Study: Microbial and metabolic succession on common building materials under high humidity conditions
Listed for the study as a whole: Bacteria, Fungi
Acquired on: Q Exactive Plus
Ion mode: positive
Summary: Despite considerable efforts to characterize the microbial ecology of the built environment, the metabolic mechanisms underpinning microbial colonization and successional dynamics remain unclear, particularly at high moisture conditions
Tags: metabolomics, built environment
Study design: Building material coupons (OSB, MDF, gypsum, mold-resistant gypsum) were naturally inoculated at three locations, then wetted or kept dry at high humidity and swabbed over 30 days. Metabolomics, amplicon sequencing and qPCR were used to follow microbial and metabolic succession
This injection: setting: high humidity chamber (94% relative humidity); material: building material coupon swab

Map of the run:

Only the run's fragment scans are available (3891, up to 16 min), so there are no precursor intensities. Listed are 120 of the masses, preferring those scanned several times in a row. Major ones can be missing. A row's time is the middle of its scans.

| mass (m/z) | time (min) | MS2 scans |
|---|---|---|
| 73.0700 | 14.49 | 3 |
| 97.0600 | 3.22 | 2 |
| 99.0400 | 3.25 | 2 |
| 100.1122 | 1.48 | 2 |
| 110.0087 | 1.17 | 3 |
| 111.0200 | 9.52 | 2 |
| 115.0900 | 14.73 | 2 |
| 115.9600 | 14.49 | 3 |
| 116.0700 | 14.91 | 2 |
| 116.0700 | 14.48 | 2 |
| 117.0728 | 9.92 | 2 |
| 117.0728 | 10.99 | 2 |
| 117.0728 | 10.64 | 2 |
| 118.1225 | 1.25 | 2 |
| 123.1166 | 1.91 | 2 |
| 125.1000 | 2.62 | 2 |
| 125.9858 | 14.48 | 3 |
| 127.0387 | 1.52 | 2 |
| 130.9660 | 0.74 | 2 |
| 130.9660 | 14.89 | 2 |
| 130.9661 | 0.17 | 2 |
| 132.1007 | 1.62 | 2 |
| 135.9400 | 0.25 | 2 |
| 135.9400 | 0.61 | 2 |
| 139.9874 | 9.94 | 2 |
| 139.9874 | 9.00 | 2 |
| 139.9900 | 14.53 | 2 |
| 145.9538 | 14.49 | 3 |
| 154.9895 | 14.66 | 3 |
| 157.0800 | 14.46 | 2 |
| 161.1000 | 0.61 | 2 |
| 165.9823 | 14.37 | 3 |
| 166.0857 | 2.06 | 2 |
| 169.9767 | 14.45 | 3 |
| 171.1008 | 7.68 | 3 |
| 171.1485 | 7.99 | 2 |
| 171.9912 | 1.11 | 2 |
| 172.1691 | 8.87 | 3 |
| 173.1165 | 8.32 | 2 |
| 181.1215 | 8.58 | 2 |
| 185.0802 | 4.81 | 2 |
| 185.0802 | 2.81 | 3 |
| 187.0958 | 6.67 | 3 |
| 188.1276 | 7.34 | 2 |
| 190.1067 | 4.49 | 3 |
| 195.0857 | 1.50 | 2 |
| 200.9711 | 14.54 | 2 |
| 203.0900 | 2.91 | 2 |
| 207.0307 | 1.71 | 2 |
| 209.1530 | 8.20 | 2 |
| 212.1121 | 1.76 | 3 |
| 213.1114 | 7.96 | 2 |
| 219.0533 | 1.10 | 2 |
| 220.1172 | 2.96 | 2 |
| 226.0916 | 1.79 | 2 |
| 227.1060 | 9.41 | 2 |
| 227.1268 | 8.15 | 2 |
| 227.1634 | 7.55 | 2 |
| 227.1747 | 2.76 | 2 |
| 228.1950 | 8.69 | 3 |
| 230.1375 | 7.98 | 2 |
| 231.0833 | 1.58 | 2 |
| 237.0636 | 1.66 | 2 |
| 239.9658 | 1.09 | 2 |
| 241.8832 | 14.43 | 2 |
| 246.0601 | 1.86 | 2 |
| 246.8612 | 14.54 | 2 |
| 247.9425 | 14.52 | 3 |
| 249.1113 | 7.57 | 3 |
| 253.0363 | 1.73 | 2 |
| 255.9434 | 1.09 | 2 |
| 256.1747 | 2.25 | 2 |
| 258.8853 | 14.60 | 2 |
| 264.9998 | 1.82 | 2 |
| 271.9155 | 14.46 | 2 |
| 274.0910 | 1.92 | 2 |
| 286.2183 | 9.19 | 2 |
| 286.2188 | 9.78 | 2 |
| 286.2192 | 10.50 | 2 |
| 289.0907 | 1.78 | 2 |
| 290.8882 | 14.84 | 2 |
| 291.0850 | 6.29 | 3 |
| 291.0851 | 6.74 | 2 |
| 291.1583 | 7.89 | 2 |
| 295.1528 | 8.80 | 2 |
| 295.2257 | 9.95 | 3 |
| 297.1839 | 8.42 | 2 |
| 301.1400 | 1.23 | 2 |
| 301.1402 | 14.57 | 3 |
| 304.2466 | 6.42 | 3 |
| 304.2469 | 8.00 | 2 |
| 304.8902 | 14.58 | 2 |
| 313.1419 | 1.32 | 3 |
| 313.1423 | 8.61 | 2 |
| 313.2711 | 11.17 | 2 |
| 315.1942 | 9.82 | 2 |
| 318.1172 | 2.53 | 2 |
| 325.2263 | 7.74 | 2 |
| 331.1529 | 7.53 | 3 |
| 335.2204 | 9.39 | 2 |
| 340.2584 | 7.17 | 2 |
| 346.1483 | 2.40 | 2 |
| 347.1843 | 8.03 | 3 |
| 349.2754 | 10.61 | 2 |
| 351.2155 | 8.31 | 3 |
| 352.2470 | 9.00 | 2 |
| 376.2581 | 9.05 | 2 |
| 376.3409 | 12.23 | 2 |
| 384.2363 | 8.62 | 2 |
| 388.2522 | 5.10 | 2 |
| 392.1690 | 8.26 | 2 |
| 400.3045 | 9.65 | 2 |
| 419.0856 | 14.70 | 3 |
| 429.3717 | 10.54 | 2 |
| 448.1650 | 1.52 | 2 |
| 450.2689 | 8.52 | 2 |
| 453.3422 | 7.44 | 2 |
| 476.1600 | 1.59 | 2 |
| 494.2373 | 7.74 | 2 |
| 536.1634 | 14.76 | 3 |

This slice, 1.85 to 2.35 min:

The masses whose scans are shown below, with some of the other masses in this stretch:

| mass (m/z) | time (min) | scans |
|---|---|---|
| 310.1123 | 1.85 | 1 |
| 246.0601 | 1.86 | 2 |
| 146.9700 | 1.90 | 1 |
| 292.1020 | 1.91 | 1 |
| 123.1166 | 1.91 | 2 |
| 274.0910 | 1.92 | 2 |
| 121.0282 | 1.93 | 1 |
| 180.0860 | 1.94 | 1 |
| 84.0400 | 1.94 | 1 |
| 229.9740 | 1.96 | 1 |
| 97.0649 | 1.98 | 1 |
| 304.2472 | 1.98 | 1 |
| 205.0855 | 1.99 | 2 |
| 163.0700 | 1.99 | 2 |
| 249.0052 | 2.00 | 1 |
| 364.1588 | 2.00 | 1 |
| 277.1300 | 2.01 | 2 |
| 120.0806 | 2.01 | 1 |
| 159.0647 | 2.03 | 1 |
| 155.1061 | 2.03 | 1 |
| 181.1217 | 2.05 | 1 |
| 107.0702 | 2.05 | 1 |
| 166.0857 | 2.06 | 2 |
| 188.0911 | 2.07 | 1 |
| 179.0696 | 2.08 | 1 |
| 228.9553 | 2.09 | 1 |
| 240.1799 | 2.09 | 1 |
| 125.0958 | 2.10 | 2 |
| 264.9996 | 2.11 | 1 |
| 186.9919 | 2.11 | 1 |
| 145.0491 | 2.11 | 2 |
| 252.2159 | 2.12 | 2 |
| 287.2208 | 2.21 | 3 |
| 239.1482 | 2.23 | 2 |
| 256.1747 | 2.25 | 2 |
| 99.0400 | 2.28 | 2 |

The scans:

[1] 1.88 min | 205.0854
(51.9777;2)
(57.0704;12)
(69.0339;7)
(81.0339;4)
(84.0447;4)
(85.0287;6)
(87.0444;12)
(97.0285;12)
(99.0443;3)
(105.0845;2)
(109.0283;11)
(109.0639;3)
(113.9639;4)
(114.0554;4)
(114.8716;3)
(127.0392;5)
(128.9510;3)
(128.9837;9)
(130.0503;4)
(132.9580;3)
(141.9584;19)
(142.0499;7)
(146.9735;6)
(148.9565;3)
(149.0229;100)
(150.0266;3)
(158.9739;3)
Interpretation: Ion formula probably C12H13O3+. Estimated probability 0.86.
Annotated peaks:
149.0229 = C8H5O3+ loss of C4H8
127.0392 = C6H7O3+ loss of C6H6
109.0283 = C6H5O2+ loss of C6H8O
97.0285 = C5H5O2+ loss of C7H8O
87.0444 = C4H7O2+ loss of C8H6O
85.0287 = C4H5O2+ loss of C8H8O
81.0339 = C5H5O+ loss of C7H8O2
69.0339 = C4H5O+ loss of C8H8O2
57.0704 = C4H9+ loss of C8H4O3
Chance of each structure for C12H14O4 [M+H-H2O]+:
Diethyl phthalate, CCOC(=O)c1ccccc1C(=O)OCC (21%)
Monobutyl phthalate, CCCCOC(=O)c1ccccc1C(=O)O (8%)
something else (71%)

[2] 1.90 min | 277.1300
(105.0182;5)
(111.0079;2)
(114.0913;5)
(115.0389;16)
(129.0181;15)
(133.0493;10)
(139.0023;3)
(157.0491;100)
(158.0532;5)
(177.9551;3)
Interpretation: Low-mass fragments fit 115.0389 C5H7O3+, 114.0913 C6H12NO+, 105.0182 C3H5O4+.

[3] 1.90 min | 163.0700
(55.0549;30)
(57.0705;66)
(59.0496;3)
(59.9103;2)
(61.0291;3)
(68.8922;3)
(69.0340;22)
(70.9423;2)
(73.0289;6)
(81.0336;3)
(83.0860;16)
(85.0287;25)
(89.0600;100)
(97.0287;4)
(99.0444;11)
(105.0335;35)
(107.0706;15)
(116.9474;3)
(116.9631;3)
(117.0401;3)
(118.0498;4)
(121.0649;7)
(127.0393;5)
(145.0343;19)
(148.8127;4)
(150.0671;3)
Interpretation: Low-mass fragments fit 107.0706 C4H11O3+, 89.0600 C4H9O2+, 85.0287 C4H5O2+, 73.0289 C3H5O2+.

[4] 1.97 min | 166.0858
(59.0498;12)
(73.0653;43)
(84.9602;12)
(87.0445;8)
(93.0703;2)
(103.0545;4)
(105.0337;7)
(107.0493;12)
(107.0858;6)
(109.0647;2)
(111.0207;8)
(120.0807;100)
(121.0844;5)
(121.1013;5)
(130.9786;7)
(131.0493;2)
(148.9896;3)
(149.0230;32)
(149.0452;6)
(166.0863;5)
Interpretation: Likely Phenylalanine, NC(Cc1ccccc1)C(=O)O (C9H11NO2, [M+H]+). Estimated probability 0.85.
Annotated peaks:
166.0863 = precursor
120.0807 = C8H10N+ phenylalanine immonium
107.0858 = C8H11+ loss of CHNO2
107.0493 = C7H7O+ loss of C2H5NO
105.0337 = C7H5O+ loss of C2H7NO
87.0445 = C4H7O2+ loss of C5H5N
73.0653 = C4H9O+ loss of C5H3NO
59.0498 = C3H7O+ loss of C6H5NO
Chance of each structure for C9H11NO2 [M+H]+:
Phenylalanine, NC(Cc1ccccc1)C(=O)O (85%)
something else (15%)

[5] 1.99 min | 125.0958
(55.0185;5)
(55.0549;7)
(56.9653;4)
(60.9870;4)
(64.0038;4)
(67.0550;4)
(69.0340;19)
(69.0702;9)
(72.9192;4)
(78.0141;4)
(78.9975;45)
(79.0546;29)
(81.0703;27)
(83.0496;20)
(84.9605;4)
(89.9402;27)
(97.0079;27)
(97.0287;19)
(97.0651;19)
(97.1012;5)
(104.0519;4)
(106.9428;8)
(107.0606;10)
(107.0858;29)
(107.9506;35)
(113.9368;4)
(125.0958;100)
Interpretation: Composition C8H13O+; not identified further. This scan alone may not settle the call.

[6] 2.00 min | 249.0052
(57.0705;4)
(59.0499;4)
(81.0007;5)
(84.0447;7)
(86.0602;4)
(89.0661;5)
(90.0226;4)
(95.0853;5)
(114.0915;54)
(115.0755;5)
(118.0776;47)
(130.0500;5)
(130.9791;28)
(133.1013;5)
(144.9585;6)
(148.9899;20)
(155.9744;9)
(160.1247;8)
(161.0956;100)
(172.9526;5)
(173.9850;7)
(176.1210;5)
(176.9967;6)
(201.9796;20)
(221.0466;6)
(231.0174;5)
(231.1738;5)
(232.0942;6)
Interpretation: Unknown.

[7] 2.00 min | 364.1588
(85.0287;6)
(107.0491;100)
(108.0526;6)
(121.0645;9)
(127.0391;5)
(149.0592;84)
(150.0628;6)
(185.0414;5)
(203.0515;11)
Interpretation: Ion C15H26NO9+, likely [M+NH4]+ of C15H22O9; structure open. Estimated probability 0.98.
Annotated peaks:
149.0592 = C9H9O2+
127.0391 = C6H7O3+
121.0645 = C8H9O+
107.0491 = C7H7O+
85.0287 = C4H5O2+

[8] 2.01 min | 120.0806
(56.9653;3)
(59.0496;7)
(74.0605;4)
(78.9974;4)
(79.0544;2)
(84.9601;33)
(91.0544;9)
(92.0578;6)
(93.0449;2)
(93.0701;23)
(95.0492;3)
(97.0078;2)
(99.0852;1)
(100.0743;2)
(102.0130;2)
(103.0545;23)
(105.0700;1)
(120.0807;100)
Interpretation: Composition C8H10N+; not identified further. Possibly formed in the source. Estimated probability 0.93.
Annotated peaks:
120.0807 = precursor
103.0545 = C8H7+ loss of NH3
93.0701 = C7H9+ loss of HCN
91.0544 = C7H7+ loss of CH3N
79.0544 = C6H7+ loss of C2H3N

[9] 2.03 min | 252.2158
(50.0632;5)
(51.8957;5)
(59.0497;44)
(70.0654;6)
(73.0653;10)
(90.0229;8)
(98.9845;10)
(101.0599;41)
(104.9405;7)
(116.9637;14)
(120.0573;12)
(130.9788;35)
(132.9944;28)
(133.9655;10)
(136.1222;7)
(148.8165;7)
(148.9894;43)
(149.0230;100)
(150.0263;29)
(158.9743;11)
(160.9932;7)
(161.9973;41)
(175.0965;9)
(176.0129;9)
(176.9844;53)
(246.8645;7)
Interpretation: Ion formula probably C12H30NO4+. The call may need more than this one scan. Some main peaks are unassigned, so the spectrum may be mixed.

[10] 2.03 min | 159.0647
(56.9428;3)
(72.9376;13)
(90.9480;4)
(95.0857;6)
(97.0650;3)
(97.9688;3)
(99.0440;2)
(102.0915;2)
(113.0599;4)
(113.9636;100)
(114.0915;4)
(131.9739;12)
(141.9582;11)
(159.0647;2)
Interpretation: Ion formula probably C7H11O4+. Possibly formed in the source. Some main peaks are unassigned, so the spectrum may be mixed.

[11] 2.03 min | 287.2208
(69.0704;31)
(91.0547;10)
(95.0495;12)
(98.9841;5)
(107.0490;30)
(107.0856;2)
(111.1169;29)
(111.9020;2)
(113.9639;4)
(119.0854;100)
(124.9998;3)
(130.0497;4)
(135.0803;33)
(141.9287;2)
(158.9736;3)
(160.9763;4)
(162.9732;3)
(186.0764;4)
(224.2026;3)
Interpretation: Likely 2,2,4-Trimethyl-1,3-pentadienol diisobutyrate, CC(C)C(=O)OCC(C)(C)C(OC(=O)C(C)C)C(C)C (C16H30O4, [M+H]+). Estimated probability 0.80.
Annotated peaks:
135.0803 = C9H11O+
119.0854 = C9H11+
111.1169 = C8H15+ loss of C8H16O4
107.0490 = C7H7O+
95.0495 = C6H7O+
91.0547 = C7H7+
69.0704 = C5H9+
Chance of each structure for C16H30O4 [M+H]+:
2,2,4-Trimethyl-1,3-pentadienol diisobutyrate, CC(C)C(=O)OCC(C)(C)C(OC(=O)C(C)C)C(C)C (80%)
something else (20%)

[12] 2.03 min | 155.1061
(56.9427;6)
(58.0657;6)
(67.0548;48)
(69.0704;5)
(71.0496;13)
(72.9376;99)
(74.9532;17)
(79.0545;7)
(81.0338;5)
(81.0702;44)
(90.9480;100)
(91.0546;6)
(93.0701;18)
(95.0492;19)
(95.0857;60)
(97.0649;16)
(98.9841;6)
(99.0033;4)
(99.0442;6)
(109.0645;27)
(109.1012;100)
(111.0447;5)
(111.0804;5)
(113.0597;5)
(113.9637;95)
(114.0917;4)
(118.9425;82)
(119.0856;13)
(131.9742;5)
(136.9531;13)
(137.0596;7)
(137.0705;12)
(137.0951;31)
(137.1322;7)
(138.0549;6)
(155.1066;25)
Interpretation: Ion C9H15O2+, likely [M+H]+ of C9H14O2; structure open.

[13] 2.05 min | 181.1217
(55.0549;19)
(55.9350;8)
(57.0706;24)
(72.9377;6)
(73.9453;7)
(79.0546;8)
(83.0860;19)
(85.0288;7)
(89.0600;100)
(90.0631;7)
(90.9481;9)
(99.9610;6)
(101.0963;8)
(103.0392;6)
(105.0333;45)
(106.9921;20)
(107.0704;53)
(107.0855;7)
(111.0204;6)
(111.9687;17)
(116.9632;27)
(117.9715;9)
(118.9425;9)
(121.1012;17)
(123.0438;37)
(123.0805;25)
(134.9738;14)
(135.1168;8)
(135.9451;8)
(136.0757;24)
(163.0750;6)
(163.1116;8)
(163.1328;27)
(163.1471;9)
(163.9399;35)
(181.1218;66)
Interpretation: Ion C11H17O2+, likely [M+H]+ of C11H16O2; structure open.

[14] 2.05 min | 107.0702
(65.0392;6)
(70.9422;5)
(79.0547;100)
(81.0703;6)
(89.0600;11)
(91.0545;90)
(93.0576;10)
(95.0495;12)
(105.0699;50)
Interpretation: Composition C4H11O3+; not identified further. This scan alone may not settle the call. Some main peaks are unassigned, so the spectrum may be mixed.

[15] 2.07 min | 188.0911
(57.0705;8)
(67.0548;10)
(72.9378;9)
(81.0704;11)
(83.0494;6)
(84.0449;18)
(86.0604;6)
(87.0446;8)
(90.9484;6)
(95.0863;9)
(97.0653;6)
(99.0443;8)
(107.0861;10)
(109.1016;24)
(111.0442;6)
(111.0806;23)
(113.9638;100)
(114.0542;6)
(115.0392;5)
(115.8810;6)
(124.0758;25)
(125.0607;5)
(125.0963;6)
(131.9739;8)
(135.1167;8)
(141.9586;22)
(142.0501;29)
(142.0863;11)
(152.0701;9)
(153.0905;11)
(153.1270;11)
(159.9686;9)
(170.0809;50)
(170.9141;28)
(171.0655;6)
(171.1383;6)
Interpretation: Ion formula probably C8H14NO4+.

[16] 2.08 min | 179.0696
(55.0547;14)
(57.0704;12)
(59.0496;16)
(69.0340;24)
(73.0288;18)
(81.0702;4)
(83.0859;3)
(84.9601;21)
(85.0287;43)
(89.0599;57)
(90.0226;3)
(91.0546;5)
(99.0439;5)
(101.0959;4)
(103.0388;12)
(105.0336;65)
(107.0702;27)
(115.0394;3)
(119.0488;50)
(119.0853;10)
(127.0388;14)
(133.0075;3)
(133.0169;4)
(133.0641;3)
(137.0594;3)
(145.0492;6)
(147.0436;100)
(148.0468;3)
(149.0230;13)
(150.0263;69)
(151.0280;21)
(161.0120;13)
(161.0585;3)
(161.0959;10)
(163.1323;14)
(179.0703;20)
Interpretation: Ion C10H11O3+, likely [M+H]+ of C10H10O3; structure open. Estimated probability 0.79.
Annotated peaks:
179.0703 = precursor
149.0230 = C8H5O3+ loss of C2H6
147.0436 = C9H7O2+ loss of CH4O
127.0388 = C6H7O3+ loss of C4H4
119.0488 = C8H7O+ loss of C2H4O2
105.0336 = C7H5O+ loss of C3H6O2
103.0388 = C4H7O3+ loss of C6H4
99.0439 = C5H7O2+ loss of C5H4O
91.0546 = C7H7+ loss of C3H4O3
85.0287 = C4H5O2+ loss of C6H6O
73.0288 = C3H5O2+ loss of C7H6O
69.0340 = C4H5O+ loss of C6H6O2
59.0496 = C3H7O+ loss of C7H4O2
55.0547 = C4H7+ loss of C6H4O3

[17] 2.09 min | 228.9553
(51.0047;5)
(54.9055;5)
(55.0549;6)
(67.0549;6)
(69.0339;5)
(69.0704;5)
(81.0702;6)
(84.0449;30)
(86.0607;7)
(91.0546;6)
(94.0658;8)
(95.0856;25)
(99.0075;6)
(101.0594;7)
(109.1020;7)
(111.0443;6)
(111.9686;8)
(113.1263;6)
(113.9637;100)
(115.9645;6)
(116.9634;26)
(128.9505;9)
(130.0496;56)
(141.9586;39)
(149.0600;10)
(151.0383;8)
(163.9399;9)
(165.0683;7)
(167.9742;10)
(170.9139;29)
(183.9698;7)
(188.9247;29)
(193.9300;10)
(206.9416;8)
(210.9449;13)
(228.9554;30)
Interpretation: Losses from the precursor: H2O to 210.9449.

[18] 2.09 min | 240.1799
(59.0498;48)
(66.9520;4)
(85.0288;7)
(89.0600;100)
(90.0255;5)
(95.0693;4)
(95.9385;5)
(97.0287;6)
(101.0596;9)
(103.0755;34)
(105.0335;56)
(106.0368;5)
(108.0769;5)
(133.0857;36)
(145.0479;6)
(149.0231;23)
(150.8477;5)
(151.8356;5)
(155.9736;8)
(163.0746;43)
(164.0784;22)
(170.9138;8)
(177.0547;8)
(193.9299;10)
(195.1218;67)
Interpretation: Ion formula probably C10H26NO5+. Estimated probability 0.68.
Annotated peaks:
195.1218 = C8H19O5+ loss of C2H7N
103.0755 = C5H11O2+
101.0596 = C5H9O2+
97.0287 = C5H5O2+
89.0600 = C4H9O2+
85.0288 = C4H5O2+
59.0498 = C3H7O+
Chance of each structure for C10H22O5 [M+NH4]+:
3,6,9,12-Tetraoxatetradecan-1-ol, CCOCCOCCOCCOCCO (26%)
Tetraglyme, COCCOCCOCCOCCOC (5%)
something else (69%)

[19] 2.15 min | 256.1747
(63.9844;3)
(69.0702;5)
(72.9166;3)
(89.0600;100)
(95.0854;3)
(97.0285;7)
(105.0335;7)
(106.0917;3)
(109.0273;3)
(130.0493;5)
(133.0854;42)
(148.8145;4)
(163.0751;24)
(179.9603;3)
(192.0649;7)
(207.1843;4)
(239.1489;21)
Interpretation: Ion C10H26NO6+, likely [M+NH4]+ of C10H22O6; structure open. Estimated probability 0.97. Likely class: Organooxygen compounds.
Annotated peaks:
239.1489 = C10H23O6+ loss of NH3
133.0854 = C6H13O3+
105.0335 = C7H5O+
97.0285 = C5H5O2+
89.0600 = C4H9O2+
69.0702 = C5H9+

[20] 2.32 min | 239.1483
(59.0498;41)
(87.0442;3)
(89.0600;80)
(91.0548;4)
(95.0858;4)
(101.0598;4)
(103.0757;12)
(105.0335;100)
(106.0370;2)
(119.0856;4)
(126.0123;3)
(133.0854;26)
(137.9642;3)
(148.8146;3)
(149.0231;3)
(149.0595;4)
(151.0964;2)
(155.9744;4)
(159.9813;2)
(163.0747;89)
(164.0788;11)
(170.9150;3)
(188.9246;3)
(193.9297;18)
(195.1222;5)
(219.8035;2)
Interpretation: Elutes with scan 19, and together they fit one molecule, C10H22O6, as [M+NH4]+ there and [M+H]+ here. [M+H]+ of C10H22O6; best candidate, uncertain: pentaethylene glycol, OCCOCCOCCOCCOCCO. Estimated probability 0.52.
Annotated peaks:
195.1222 = C8H19O5+ loss of C2H4O
133.0854 = C6H13O3+ loss of C4H10O3
119.0856 = C9H11+
105.0335 = C7H5O+
103.0757 = C5H11O2+ loss of C5H12O4
95.0858 = C7H11+
89.0600 = C4H9O2+ loss of C6H14O4
59.0498 = C3H7O+ loss of C7H16O5
Chance of each structure for C10H22O6 [M+H]+:
pentaethylene glycol, OCCOCCOCCOCCOCCO (52%)
something else (48%)

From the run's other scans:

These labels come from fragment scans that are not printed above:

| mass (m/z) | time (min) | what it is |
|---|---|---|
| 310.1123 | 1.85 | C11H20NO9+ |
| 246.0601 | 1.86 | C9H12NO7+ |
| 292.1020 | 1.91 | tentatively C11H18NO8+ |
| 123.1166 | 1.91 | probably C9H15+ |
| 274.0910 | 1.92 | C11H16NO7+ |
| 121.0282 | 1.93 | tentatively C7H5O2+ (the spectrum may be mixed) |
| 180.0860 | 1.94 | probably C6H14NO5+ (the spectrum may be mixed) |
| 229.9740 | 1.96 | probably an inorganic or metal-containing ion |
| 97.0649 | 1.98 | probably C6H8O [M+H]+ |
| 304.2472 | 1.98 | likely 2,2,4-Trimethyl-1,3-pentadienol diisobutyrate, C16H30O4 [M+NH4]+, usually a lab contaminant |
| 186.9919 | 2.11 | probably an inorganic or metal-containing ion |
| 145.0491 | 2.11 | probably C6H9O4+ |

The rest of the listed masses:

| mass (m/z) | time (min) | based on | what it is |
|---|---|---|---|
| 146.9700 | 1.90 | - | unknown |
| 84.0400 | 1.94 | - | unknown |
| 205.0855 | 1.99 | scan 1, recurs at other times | tentatively C12H13O3+ (perhaps background, or a peak's tail) |
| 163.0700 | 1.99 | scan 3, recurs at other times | unknown (perhaps background, or a peak's tail) |
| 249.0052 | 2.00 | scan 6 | unknown |
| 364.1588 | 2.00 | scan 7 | probably C15H22O9 [M+NH4]+ |
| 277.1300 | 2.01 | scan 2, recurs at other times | unknown (perhaps background, or a peak's tail) |
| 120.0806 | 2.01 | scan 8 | C8H10N+ |
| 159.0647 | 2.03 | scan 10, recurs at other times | tentatively C7H11O4+ (the spectrum may be mixed) (perhaps background, or a peak's tail) |
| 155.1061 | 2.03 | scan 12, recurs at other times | probably C9H14O2 [M+H]+ (perhaps background, or a peak's tail) |
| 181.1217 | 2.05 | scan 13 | probably C11H16O2 [M+H]+ |
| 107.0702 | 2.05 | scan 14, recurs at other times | probably C4H11O3+ (the spectrum may be mixed) (perhaps background, or a peak's tail) |
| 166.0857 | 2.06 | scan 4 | likely Phenylalanine, C9H11NO2 [M+H]+ |
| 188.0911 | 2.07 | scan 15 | tentatively C8H14NO4+ |
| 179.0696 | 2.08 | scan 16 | probably C10H10O3 [M+H]+ |
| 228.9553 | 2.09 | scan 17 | unknown |
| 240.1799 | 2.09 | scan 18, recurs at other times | tentatively C10H26NO5+ (perhaps background, or a peak's tail) |
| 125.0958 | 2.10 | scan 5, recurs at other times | probably C8H13O+ (perhaps background, or a peak's tail) |
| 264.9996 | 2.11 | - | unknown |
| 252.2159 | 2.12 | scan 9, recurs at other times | tentatively C12H30NO4+ (the spectrum may be mixed) (perhaps background, or a peak's tail) |
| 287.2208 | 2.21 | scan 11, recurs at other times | likely 2,2,4-Trimethyl-1,3-pentadienol diisobutyrate, C16H30O4 [M+H]+, usually a lab contaminant (perhaps background, or a peak's tail) |
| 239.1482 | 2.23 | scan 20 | tentatively pentaethylene glycol, C10H22O6 [M+H]+, usually a lab contaminant |
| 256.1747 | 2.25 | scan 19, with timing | probably [M+NH4]+ of the molecule that gives 239.1482 (tentatively pentaethylene glycol), usually a lab contaminant |
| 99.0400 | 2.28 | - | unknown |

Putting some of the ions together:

- At 2.23 min, 2 masses probably come from one molecule, tentatively pentaethylene glycol (C10H22O6), usually a lab contaminant: 239.1482 [M+H]+ and 256.1747 [M+NH4]+.